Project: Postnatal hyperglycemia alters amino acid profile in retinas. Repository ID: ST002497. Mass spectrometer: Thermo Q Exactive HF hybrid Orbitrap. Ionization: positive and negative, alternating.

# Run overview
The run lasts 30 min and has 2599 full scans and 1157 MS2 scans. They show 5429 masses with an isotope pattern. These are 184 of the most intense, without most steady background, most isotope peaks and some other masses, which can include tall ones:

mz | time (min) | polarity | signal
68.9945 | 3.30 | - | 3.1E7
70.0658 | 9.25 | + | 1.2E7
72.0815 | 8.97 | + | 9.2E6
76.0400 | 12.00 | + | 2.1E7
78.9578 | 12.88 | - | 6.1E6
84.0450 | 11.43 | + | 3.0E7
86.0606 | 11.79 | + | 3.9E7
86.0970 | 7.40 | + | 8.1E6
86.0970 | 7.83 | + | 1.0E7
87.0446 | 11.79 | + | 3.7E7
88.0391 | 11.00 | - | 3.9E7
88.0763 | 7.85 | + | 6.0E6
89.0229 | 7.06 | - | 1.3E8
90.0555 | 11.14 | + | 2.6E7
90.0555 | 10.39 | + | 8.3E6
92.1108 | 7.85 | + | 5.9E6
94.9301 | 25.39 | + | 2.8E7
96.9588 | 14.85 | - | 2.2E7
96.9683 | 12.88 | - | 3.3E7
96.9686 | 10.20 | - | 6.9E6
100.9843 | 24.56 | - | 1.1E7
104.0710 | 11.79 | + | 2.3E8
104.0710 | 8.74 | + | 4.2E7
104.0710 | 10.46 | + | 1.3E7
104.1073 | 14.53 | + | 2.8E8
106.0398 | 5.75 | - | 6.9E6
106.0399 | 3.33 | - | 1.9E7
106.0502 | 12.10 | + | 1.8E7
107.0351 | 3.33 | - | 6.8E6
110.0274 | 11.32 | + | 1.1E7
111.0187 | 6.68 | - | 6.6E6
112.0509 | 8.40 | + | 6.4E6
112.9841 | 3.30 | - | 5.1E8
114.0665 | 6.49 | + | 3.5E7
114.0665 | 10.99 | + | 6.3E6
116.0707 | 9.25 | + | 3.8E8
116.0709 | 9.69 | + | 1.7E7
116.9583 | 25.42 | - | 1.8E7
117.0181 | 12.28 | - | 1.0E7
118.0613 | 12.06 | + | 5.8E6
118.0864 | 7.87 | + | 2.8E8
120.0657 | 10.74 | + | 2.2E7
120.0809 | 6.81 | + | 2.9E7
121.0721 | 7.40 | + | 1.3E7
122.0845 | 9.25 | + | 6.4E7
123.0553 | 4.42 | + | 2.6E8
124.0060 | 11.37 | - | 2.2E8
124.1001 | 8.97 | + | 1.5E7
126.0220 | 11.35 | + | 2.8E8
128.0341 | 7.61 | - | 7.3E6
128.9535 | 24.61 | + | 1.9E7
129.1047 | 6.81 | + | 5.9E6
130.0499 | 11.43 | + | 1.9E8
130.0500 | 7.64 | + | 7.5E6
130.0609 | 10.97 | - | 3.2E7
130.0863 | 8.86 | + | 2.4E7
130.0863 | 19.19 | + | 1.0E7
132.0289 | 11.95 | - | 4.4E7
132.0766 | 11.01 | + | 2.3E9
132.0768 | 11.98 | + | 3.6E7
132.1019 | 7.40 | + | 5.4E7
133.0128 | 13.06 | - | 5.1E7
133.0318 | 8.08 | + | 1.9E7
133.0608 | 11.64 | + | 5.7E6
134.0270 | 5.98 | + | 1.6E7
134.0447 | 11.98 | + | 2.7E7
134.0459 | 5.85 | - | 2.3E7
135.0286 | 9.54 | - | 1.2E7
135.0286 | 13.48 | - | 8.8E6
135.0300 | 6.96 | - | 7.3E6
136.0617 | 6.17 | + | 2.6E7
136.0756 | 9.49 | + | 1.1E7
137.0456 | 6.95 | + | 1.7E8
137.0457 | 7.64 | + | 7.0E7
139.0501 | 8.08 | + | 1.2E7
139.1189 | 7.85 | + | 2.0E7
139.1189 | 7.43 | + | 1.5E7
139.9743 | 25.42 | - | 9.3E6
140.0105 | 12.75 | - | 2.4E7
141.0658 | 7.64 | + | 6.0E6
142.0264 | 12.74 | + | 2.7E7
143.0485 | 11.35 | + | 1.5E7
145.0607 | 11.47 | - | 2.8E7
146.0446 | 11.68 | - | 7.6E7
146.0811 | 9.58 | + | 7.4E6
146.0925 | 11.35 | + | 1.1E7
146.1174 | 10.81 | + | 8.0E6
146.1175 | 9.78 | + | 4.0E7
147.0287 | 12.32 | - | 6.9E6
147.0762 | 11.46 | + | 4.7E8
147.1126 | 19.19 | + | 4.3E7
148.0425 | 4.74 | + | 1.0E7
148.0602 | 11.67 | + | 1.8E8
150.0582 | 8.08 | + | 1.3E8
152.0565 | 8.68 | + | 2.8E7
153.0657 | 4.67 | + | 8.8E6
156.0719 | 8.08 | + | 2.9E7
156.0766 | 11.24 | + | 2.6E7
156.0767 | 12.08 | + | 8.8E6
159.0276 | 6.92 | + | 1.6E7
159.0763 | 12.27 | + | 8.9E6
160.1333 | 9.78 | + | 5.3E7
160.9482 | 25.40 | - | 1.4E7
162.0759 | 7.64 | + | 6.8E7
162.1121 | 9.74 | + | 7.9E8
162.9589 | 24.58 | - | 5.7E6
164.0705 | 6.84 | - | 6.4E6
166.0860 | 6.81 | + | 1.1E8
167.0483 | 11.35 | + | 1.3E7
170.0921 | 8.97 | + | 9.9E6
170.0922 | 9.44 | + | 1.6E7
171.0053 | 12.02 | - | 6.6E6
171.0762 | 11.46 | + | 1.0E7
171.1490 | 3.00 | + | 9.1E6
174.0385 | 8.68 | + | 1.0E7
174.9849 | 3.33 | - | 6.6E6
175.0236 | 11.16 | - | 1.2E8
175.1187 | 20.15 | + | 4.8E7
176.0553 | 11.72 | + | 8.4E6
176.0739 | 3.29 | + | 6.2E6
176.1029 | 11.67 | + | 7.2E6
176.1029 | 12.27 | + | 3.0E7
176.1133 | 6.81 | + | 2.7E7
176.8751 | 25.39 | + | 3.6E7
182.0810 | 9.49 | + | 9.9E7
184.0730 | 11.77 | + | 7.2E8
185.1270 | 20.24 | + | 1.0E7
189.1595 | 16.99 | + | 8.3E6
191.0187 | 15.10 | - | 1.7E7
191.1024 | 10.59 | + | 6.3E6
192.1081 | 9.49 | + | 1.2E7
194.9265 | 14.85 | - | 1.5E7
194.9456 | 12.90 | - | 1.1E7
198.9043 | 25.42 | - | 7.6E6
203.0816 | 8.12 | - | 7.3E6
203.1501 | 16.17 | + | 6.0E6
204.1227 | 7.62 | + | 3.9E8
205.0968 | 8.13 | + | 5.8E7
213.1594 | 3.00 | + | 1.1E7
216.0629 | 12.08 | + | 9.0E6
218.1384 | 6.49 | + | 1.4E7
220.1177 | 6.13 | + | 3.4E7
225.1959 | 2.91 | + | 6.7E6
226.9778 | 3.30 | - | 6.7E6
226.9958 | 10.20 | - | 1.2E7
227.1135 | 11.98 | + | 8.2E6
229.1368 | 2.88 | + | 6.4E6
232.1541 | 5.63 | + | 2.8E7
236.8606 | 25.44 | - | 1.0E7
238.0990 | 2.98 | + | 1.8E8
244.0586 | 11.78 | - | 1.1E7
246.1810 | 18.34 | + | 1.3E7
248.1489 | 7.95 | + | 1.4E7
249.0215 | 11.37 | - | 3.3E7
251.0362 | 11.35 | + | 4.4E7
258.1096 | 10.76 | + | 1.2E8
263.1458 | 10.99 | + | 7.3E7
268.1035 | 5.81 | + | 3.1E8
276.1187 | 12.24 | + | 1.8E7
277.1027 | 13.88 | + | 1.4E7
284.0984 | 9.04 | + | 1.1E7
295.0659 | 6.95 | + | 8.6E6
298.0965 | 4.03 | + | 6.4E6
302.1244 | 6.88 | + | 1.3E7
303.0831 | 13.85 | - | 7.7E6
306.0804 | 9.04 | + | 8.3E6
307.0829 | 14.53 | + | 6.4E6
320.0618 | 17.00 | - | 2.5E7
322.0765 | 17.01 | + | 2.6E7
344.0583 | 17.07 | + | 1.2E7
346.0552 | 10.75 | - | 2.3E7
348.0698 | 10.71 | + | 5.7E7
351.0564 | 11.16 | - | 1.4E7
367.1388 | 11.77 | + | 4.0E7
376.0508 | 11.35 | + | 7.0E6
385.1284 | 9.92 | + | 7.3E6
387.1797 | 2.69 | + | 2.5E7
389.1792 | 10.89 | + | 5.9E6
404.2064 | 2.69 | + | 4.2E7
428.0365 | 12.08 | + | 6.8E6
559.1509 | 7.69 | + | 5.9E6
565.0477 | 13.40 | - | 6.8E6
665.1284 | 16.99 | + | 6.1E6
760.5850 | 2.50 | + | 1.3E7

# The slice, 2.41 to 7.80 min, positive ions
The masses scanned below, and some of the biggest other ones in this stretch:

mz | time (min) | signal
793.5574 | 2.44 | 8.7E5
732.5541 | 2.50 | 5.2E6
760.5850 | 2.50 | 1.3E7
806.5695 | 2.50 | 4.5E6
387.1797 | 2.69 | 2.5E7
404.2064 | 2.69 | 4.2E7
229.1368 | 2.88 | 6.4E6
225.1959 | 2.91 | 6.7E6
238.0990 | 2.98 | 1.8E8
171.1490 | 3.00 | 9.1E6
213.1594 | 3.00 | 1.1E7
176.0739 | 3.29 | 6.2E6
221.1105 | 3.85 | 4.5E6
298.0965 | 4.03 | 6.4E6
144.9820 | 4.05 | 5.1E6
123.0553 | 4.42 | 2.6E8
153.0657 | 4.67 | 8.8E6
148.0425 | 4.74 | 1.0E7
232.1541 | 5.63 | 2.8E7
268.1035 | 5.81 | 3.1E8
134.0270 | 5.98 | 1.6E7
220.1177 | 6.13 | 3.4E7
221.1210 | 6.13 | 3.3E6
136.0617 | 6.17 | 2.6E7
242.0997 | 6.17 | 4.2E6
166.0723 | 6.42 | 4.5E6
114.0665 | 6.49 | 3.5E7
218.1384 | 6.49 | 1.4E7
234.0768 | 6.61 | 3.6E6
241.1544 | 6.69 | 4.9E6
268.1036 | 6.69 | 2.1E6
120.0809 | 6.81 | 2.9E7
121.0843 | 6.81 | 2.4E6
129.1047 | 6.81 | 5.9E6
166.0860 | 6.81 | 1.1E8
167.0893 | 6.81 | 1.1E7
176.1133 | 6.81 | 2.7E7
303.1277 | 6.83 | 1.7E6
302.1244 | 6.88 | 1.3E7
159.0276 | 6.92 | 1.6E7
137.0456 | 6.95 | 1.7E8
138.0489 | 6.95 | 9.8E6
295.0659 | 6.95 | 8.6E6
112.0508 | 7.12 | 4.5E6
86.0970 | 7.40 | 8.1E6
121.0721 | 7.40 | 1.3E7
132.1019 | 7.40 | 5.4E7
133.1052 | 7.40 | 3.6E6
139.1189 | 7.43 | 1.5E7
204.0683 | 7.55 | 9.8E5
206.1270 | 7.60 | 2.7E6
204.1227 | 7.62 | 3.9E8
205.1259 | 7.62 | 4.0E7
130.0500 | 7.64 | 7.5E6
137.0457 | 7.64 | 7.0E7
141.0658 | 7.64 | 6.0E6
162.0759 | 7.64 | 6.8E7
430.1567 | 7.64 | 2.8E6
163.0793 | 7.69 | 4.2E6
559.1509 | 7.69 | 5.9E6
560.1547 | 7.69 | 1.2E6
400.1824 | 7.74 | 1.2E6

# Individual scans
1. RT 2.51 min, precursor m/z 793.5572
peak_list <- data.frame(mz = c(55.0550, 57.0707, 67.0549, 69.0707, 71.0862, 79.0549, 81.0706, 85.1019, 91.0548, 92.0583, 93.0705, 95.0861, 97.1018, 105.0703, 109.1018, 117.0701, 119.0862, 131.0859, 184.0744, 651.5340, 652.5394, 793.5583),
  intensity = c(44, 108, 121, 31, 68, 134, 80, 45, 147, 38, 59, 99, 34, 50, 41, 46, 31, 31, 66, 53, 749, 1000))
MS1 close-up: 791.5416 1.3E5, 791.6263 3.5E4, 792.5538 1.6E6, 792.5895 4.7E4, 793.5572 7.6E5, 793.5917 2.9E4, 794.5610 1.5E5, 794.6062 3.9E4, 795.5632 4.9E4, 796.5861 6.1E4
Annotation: Composition C45H79NO8P+; not identified further. The selected precursor is its M+1 isotope peak.

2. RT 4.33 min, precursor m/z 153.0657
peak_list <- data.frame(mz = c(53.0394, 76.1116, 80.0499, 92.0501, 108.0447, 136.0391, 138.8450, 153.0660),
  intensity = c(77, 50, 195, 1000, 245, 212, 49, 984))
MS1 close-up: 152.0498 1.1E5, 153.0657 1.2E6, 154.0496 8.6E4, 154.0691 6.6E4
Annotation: Likely N1-Methyl-4-pyridone-3-carboxamide, Cn1ccc(=O)c(C(N)=O)c1 (C7H8N2O2, [M+H]+).
Peak formulas, by exact mass: m/z 153.0660 C7H9N2O2+ (precursor); m/z 136.0391 C7H6NO2+ (loss of NH3); m/z 108.0447 C6H6NO+ (loss of CH3NO); m/z 92.0501 C6H6N+ (loss of CH3NO2); m/z 80.0499 C5H6N+ (loss of C2H3NO2); m/z 53.0394 C4H5+ (loss of C3H4N2O2)
Candidates for C7H8N2O2 [M+H]+, with the chance of each: 0.74 N1-Methyl-4-pyridone-3-carboxamide, Cn1ccc(=O)c(C(N)=O)c1; 0.19 N1-Methyl-2-pyridone-5-carboxamide, Cn1cc(C(N)=O)ccc1=O; 0.07 none of these

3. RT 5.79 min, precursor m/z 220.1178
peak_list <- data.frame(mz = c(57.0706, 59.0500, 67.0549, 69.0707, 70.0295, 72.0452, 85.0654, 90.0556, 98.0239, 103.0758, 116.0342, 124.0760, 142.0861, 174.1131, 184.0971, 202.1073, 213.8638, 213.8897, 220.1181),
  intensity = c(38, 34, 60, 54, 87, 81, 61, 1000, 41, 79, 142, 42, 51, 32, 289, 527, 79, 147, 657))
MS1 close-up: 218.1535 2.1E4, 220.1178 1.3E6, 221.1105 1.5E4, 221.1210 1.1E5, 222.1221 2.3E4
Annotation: [M+H]+ of pantothenic acid (C9H17NO5); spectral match. CC(C)(CO)C(O)C(=O)NCCC(=O)O.
Peak formulas, by exact mass: m/z 220.1181 C9H18NO5+ (precursor); m/z 202.1073 C9H16NO4+ (loss of H2O); m/z 184.0971 C9H14NO3+ (loss of 2 H2O); m/z 174.1131 C8H16NO3+ (loss of CH2O2); m/z 142.0861 C7H12NO2+ (loss of C2H6O3); m/z 124.0760 C7H10NO+; m/z 116.0342 C4H6NO3+ (piece *C(=O)NCCC(=O)O); m/z 103.0758 C5H11O2+ (piece *C(O)C(C)(C)CO); m/z 98.0239 C4H4NO2+; m/z 90.0556 C3H8NO2+ (loss of C6H10O3); m/z 85.0654 C5H9O+ (loss of C4H9NO4); m/z 72.0452 C3H6NO+ (loss of C6H12O4); m/z 70.0295 C3H4NO+ (loss of C6H14O4); m/z 69.0707 C5H9+ (loss of C4H9NO5); m/z 67.0549 C5H7+ (loss of C4H11NO5); m/z 59.0500 C3H7O+ (loss of C6H11NO4); m/z 57.0706 C4H9+ (loss of C5H9NO5)

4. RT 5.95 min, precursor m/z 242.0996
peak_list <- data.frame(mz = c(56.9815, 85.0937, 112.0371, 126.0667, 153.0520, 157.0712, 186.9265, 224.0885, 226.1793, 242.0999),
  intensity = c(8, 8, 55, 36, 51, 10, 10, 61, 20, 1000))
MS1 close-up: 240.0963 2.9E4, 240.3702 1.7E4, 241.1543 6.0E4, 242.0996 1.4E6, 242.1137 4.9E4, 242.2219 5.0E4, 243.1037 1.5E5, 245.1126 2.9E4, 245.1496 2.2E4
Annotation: Appears at about the same time as scan 3, and together they fit one molecule, C9H17NO5, as [M+H]+ there and [M+Na]+ here. The ion is then C9H17NNaO5+.

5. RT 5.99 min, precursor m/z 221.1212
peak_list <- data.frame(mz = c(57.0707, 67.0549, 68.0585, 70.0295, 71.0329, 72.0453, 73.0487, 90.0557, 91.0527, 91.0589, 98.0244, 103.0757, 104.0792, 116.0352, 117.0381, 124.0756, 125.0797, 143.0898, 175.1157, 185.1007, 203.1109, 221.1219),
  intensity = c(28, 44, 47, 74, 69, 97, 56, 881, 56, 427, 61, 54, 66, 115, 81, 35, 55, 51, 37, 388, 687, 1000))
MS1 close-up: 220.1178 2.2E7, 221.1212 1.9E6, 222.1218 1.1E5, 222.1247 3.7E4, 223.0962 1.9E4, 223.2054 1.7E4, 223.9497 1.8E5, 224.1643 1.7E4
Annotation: Composition C9H18NO5+; not identified further. The selected precursor is its M+1 isotope peak.

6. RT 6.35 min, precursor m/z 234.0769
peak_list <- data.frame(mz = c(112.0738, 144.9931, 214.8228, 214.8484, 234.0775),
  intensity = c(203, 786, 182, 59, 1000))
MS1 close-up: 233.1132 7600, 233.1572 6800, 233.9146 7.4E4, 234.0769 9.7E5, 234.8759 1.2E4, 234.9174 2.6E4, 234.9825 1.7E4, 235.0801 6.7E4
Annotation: Ion formula probably C7H17NNaO4S+. Likely class: Organic sulfonic acids and derivatives.
Peak formulas, by exact mass: m/z 234.0775 C7H17NNaO4S+ (precursor); m/z 144.9931 C3H6NaO3S+ (loss of C4H11NO); m/z 112.0738 C4H11NNaO+ (loss of C3H6O3S)
Candidates for C7H17NO4S [M+Na]+, with the chance of each: 0.22 C[N+](C)(CCO)CCCS(=O)(=O)[O-]; 0.78 none of these

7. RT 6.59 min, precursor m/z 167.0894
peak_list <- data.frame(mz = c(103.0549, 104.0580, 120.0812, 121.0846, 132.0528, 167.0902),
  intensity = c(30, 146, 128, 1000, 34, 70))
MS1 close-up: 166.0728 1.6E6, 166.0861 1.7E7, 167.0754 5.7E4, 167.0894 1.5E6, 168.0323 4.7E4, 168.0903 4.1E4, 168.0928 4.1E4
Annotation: Neutral losses: CH2O2 to 121.0846. No formula scored well. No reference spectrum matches.

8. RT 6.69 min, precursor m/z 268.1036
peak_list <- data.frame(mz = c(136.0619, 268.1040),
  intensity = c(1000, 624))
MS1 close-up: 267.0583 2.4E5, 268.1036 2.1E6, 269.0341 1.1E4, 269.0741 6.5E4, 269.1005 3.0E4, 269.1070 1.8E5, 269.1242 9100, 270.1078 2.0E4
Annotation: Likely Adenosine, Nc1ncnc2c1ncn2C1OC(CO)C(O)C1O (C10H13N5O4, [M+H]+).
Peak formulas, by exact mass: m/z 268.1040 C10H14N5O4+ (precursor); m/z 136.0619 C5H6N5+ protonated adenine
Candidates for C10H13N5O4 [M+H]+, with the chance of each: 0.84 Adenosine, Nc1ncnc2c1ncn2C1OC(CO)C(O)C1O; 0.16 none of these

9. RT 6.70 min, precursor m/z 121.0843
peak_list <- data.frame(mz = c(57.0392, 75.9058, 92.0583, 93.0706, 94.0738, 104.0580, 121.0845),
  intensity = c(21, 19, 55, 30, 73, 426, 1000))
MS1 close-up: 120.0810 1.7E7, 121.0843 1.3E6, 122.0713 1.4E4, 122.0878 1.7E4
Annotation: Composition C8H10N+; not identified further. The selected precursor is its M+1 isotope peak.

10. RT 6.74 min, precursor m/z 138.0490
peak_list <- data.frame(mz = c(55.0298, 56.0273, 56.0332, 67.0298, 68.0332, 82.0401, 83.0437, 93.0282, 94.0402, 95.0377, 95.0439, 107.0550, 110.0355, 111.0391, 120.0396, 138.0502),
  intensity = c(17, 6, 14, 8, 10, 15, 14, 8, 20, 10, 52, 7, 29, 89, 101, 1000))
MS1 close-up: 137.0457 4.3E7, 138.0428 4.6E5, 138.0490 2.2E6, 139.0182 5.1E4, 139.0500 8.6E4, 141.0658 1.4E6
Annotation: Neutral losses: H2O to 120.0396, HCN to 111.0391, HNCO to 95.0439. No formula scored well. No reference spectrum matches.

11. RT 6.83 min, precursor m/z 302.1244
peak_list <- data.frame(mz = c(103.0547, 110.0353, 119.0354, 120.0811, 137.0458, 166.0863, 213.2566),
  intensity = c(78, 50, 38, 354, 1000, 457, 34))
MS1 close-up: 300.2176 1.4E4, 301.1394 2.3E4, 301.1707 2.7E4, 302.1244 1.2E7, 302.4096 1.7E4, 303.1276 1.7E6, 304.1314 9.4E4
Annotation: Ranked ion formulas (unconfirmed): C14H16N5O3+, score 0.87. If right, neutral C14H15N5O3, [M+H]+. If C14H16N5O3+: peaks explained: 166.0863 C9H12NO2+, 137.0458 C5H5N4O+, 120.0811 C8H10N+, 110.0353 C4H4N3O+, 103.0547 C8H7+. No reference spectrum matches.

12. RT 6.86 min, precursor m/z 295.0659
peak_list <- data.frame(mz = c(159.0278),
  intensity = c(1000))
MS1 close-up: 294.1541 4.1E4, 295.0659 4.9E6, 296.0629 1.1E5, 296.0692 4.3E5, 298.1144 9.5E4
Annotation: Composition C10H8N8NaO2+; not identified further. Another ion of the same compound would help confirm this.
Peak formulas, by exact mass: m/z 159.0278 C5H4N4NaO+ (loss of C5H4N4O)

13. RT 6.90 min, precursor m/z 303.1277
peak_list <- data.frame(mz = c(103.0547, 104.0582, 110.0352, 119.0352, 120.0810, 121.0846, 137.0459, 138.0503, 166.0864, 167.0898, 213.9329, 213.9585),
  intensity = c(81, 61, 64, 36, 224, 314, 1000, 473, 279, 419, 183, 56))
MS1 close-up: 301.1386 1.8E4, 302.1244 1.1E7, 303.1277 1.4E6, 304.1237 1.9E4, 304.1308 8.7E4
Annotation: By mass alone: 137.0459 C5H5N4O+, 120.0810 C8H10N+, 110.0352 C4H4N3O+, 103.0547 C8H7+. Ranked ion formulas (unconfirmed): C15H19N4OS+, score 0.08. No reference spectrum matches.

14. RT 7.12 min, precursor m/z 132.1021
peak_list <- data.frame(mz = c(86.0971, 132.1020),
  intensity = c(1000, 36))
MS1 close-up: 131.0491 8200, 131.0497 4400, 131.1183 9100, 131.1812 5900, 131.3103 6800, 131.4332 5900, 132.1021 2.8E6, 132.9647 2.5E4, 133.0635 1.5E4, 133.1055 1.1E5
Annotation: Ion C6H14NO2+, likely [M+H]+ of C6H13NO2; structure open.
Peak formulas, by exact mass: m/z 132.1020 C6H14NO2+ (precursor); m/z 86.0971 C5H12N+ (loss of CH2O2)
Candidates for C6H13NO2 [M+H]+, with the chance of each: 0.23 Leucine, CC(C)CC(N)C(=O)O; 0.04 Isoleucine, CCC(C)C(N)C(=O)O; 0.73 none of these

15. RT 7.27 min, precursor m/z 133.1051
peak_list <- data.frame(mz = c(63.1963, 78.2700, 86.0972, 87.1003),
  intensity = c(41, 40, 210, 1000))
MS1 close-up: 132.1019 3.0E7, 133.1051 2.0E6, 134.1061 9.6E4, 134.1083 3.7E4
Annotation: Composition C6H14NO2+; not identified further. The selected precursor is its M+1 isotope peak.

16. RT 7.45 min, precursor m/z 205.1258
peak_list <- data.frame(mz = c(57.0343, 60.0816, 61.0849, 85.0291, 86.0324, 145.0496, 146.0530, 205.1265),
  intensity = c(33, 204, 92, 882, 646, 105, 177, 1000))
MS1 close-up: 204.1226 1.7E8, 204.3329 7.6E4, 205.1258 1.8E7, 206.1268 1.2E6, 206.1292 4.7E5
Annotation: Composition C9H18NO4+; not identified further. The selected precursor is its M+1 isotope peak.

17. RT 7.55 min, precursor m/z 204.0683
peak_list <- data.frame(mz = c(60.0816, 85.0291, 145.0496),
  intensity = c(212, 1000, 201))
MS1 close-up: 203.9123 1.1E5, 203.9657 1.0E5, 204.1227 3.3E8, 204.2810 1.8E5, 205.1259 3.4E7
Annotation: Ranked ion formulas (unconfirmed): C8H14NO3S+, score 0.58. If C8H14NO3S+: fragments: 85.0291 C4H5O2+, 60.0816 C3H10N+. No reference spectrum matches. The spectrum may be mixed.

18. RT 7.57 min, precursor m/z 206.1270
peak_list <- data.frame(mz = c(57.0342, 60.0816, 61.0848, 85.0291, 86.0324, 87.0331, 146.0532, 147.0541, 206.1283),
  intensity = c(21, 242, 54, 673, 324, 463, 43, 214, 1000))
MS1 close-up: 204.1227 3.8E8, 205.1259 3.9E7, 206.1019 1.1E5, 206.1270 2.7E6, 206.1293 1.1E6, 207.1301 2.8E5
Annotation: Neutral losses: C3H9N to 147.0541. By mass alone: 60.0816 C3H10N+. No formula scored well. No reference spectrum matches.

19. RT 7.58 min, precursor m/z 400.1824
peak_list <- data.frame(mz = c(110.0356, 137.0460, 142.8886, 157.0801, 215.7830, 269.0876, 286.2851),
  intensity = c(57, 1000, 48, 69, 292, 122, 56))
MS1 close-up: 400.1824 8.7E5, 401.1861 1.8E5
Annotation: By mass alone: 137.0460 C5H5N4O+. Ranked ion formulas (unconfirmed): C16H26N5O7+, score 0.15. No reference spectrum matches.

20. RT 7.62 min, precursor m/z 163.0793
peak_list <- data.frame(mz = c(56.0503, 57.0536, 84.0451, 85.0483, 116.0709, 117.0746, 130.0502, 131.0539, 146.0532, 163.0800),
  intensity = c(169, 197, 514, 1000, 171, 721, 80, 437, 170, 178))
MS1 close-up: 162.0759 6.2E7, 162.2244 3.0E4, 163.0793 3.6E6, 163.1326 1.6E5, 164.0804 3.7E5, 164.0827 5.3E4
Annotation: Composition C6H12NO4+; not identified further. The selected precursor is its M+1 isotope peak.

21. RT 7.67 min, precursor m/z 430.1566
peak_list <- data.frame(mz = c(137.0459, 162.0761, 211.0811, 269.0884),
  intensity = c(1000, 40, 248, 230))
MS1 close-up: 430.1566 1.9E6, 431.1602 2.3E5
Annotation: Ion C16H24N5O9+, likely [M+H]+ of C16H23N5O9; structure open.
Peak formulas, by exact mass: m/z 211.0811 C7H15O7+; m/z 162.0761 C6H12NO4+; m/z 137.0459 C5H5N4O+
Candidates for C16H23N5O9 [M+H]+, with the chance of each: 0.10 NC1C(OCC2OC(n3cnc4c(=O)[nH]cnc43)C(O)C2O)OC(CO)C(O)C1O (in silico); 0.04 NC1C(OC2C(CO)OC(n3cnc4c(=O)[nH]cnc43)C2O)OC(CO)C(O)C1O (in silico); 0.86 none of these

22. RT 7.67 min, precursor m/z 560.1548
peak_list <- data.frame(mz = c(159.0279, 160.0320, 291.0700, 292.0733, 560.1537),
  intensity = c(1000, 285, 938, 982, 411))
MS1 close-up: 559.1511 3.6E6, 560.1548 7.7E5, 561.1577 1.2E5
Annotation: Ion formula probably C20H24N8NaO10+. The selected precursor is its M+1 isotope peak.

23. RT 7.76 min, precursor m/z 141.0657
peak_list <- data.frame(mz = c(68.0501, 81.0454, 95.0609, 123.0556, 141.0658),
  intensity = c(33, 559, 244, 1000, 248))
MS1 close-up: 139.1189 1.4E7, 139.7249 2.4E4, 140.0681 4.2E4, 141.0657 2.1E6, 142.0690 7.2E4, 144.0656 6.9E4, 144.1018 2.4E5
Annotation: Tentatively imidazole propionate, O=C(O)CCc1c[nH]cn1 (C6H8N2O2, [M+H]+).
Peak formulas, by exact mass: m/z 141.0658 C6H9N2O2+ (precursor); m/z 123.0556 C6H7N2O+ (loss of H2O); m/z 95.0609 C5H7N2+ (loss of CH2O2); m/z 81.0454 C4H5N2+ (loss of C2H4O2)
Candidates for C6H8N2O2 [M+H]+, with the chance of each: 0.53 imidazole propionate, O=C(O)CCc1c[nH]cn1; 0.05 2-(1,2-dihydropyrazin-2-yl)acetic acid, O=C(O)CC1C=NC=CN1; 0.42 none of these

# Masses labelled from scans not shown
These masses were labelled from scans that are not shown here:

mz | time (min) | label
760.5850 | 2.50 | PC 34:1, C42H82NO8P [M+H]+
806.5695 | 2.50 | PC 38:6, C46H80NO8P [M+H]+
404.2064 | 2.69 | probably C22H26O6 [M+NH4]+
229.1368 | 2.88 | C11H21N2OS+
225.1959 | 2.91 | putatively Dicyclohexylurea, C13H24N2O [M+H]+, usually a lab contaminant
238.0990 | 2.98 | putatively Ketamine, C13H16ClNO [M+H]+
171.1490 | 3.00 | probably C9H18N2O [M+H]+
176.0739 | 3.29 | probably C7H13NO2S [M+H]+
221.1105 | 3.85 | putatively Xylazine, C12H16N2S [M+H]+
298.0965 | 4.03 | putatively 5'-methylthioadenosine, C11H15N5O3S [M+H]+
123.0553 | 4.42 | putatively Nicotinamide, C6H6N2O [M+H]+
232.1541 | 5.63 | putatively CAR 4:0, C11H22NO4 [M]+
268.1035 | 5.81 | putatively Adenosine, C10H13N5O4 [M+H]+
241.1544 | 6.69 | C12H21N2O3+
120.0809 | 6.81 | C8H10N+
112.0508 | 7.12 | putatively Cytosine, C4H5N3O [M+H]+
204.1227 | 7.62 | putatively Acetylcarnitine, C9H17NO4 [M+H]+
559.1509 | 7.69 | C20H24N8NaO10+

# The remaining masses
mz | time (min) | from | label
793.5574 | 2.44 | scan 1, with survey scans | probably an isotope peak of 792.5541
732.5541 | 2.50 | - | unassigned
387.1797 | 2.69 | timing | probably [M+H]+ of the molecule that gives 404.2064 (C22H26O6)
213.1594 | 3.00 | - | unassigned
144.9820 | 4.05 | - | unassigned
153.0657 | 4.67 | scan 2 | likely N1-Methyl-4-pyridone-3-carboxamide, C7H8N2O2 [M+H]+
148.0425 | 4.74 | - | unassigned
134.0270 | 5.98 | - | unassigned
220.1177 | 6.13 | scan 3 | putatively pantothenic acid, C9H17NO5 [M+H]+
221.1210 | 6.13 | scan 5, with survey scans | probably an isotope peak of 220.1177
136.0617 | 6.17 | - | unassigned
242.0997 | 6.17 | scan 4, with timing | probably [M+Na]+ of the molecule that gives 220.1177 (putatively pantothenic acid)
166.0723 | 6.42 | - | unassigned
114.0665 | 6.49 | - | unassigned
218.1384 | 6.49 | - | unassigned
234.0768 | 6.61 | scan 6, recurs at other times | tentatively C7H17NNaO4S+ (perhaps background, or a peak's tail)
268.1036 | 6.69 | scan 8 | likely Adenosine, C10H13N5O4 [M+H]+
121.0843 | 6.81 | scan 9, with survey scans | probably an isotope peak of 120.0809
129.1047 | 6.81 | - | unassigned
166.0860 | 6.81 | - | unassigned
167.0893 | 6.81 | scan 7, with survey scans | probably an isotope peak of 166.0860
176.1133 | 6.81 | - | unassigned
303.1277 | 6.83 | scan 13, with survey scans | probably an isotope peak of 302.1244
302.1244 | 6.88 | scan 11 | unassigned
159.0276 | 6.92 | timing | probably an in-source fragment of the molecule that gives 295.0659 (C10H8N8NaO2+)
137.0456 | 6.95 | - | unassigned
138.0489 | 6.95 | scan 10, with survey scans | probably an isotope peak of 137.0456
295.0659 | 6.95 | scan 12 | probably C10H8N8NaO2+
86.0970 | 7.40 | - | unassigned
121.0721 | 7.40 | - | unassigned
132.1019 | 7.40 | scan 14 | probably C6H13NO2 [M+H]+
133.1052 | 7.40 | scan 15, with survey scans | probably an isotope peak of 132.1019
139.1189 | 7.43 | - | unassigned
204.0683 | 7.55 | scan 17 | unassigned
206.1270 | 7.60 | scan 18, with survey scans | probably an isotope peak of 204.1227
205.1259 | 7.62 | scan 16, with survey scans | probably an isotope peak of 204.1227
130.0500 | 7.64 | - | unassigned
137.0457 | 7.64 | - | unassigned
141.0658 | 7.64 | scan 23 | tentatively imidazole propionate, C6H8N2O2 [M+H]+
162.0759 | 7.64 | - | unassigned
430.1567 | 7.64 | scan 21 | probably C16H23N5O9 [M+H]+
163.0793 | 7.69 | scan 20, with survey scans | probably an isotope peak of 162.0759
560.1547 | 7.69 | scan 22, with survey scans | probably an isotope peak of 559.1509
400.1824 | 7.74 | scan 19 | unassigned

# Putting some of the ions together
- At 2.69 min, 2 masses probably come from one molecule, C22H26O6: 404.2064 [M+NH4]+ and 387.1797 [M+H]+.
- At 6.13 min, 2 masses probably come from one molecule, putatively pantothenic acid (C9H17NO5): 220.1177 [M+H]+ and 242.0997 [M+Na]+.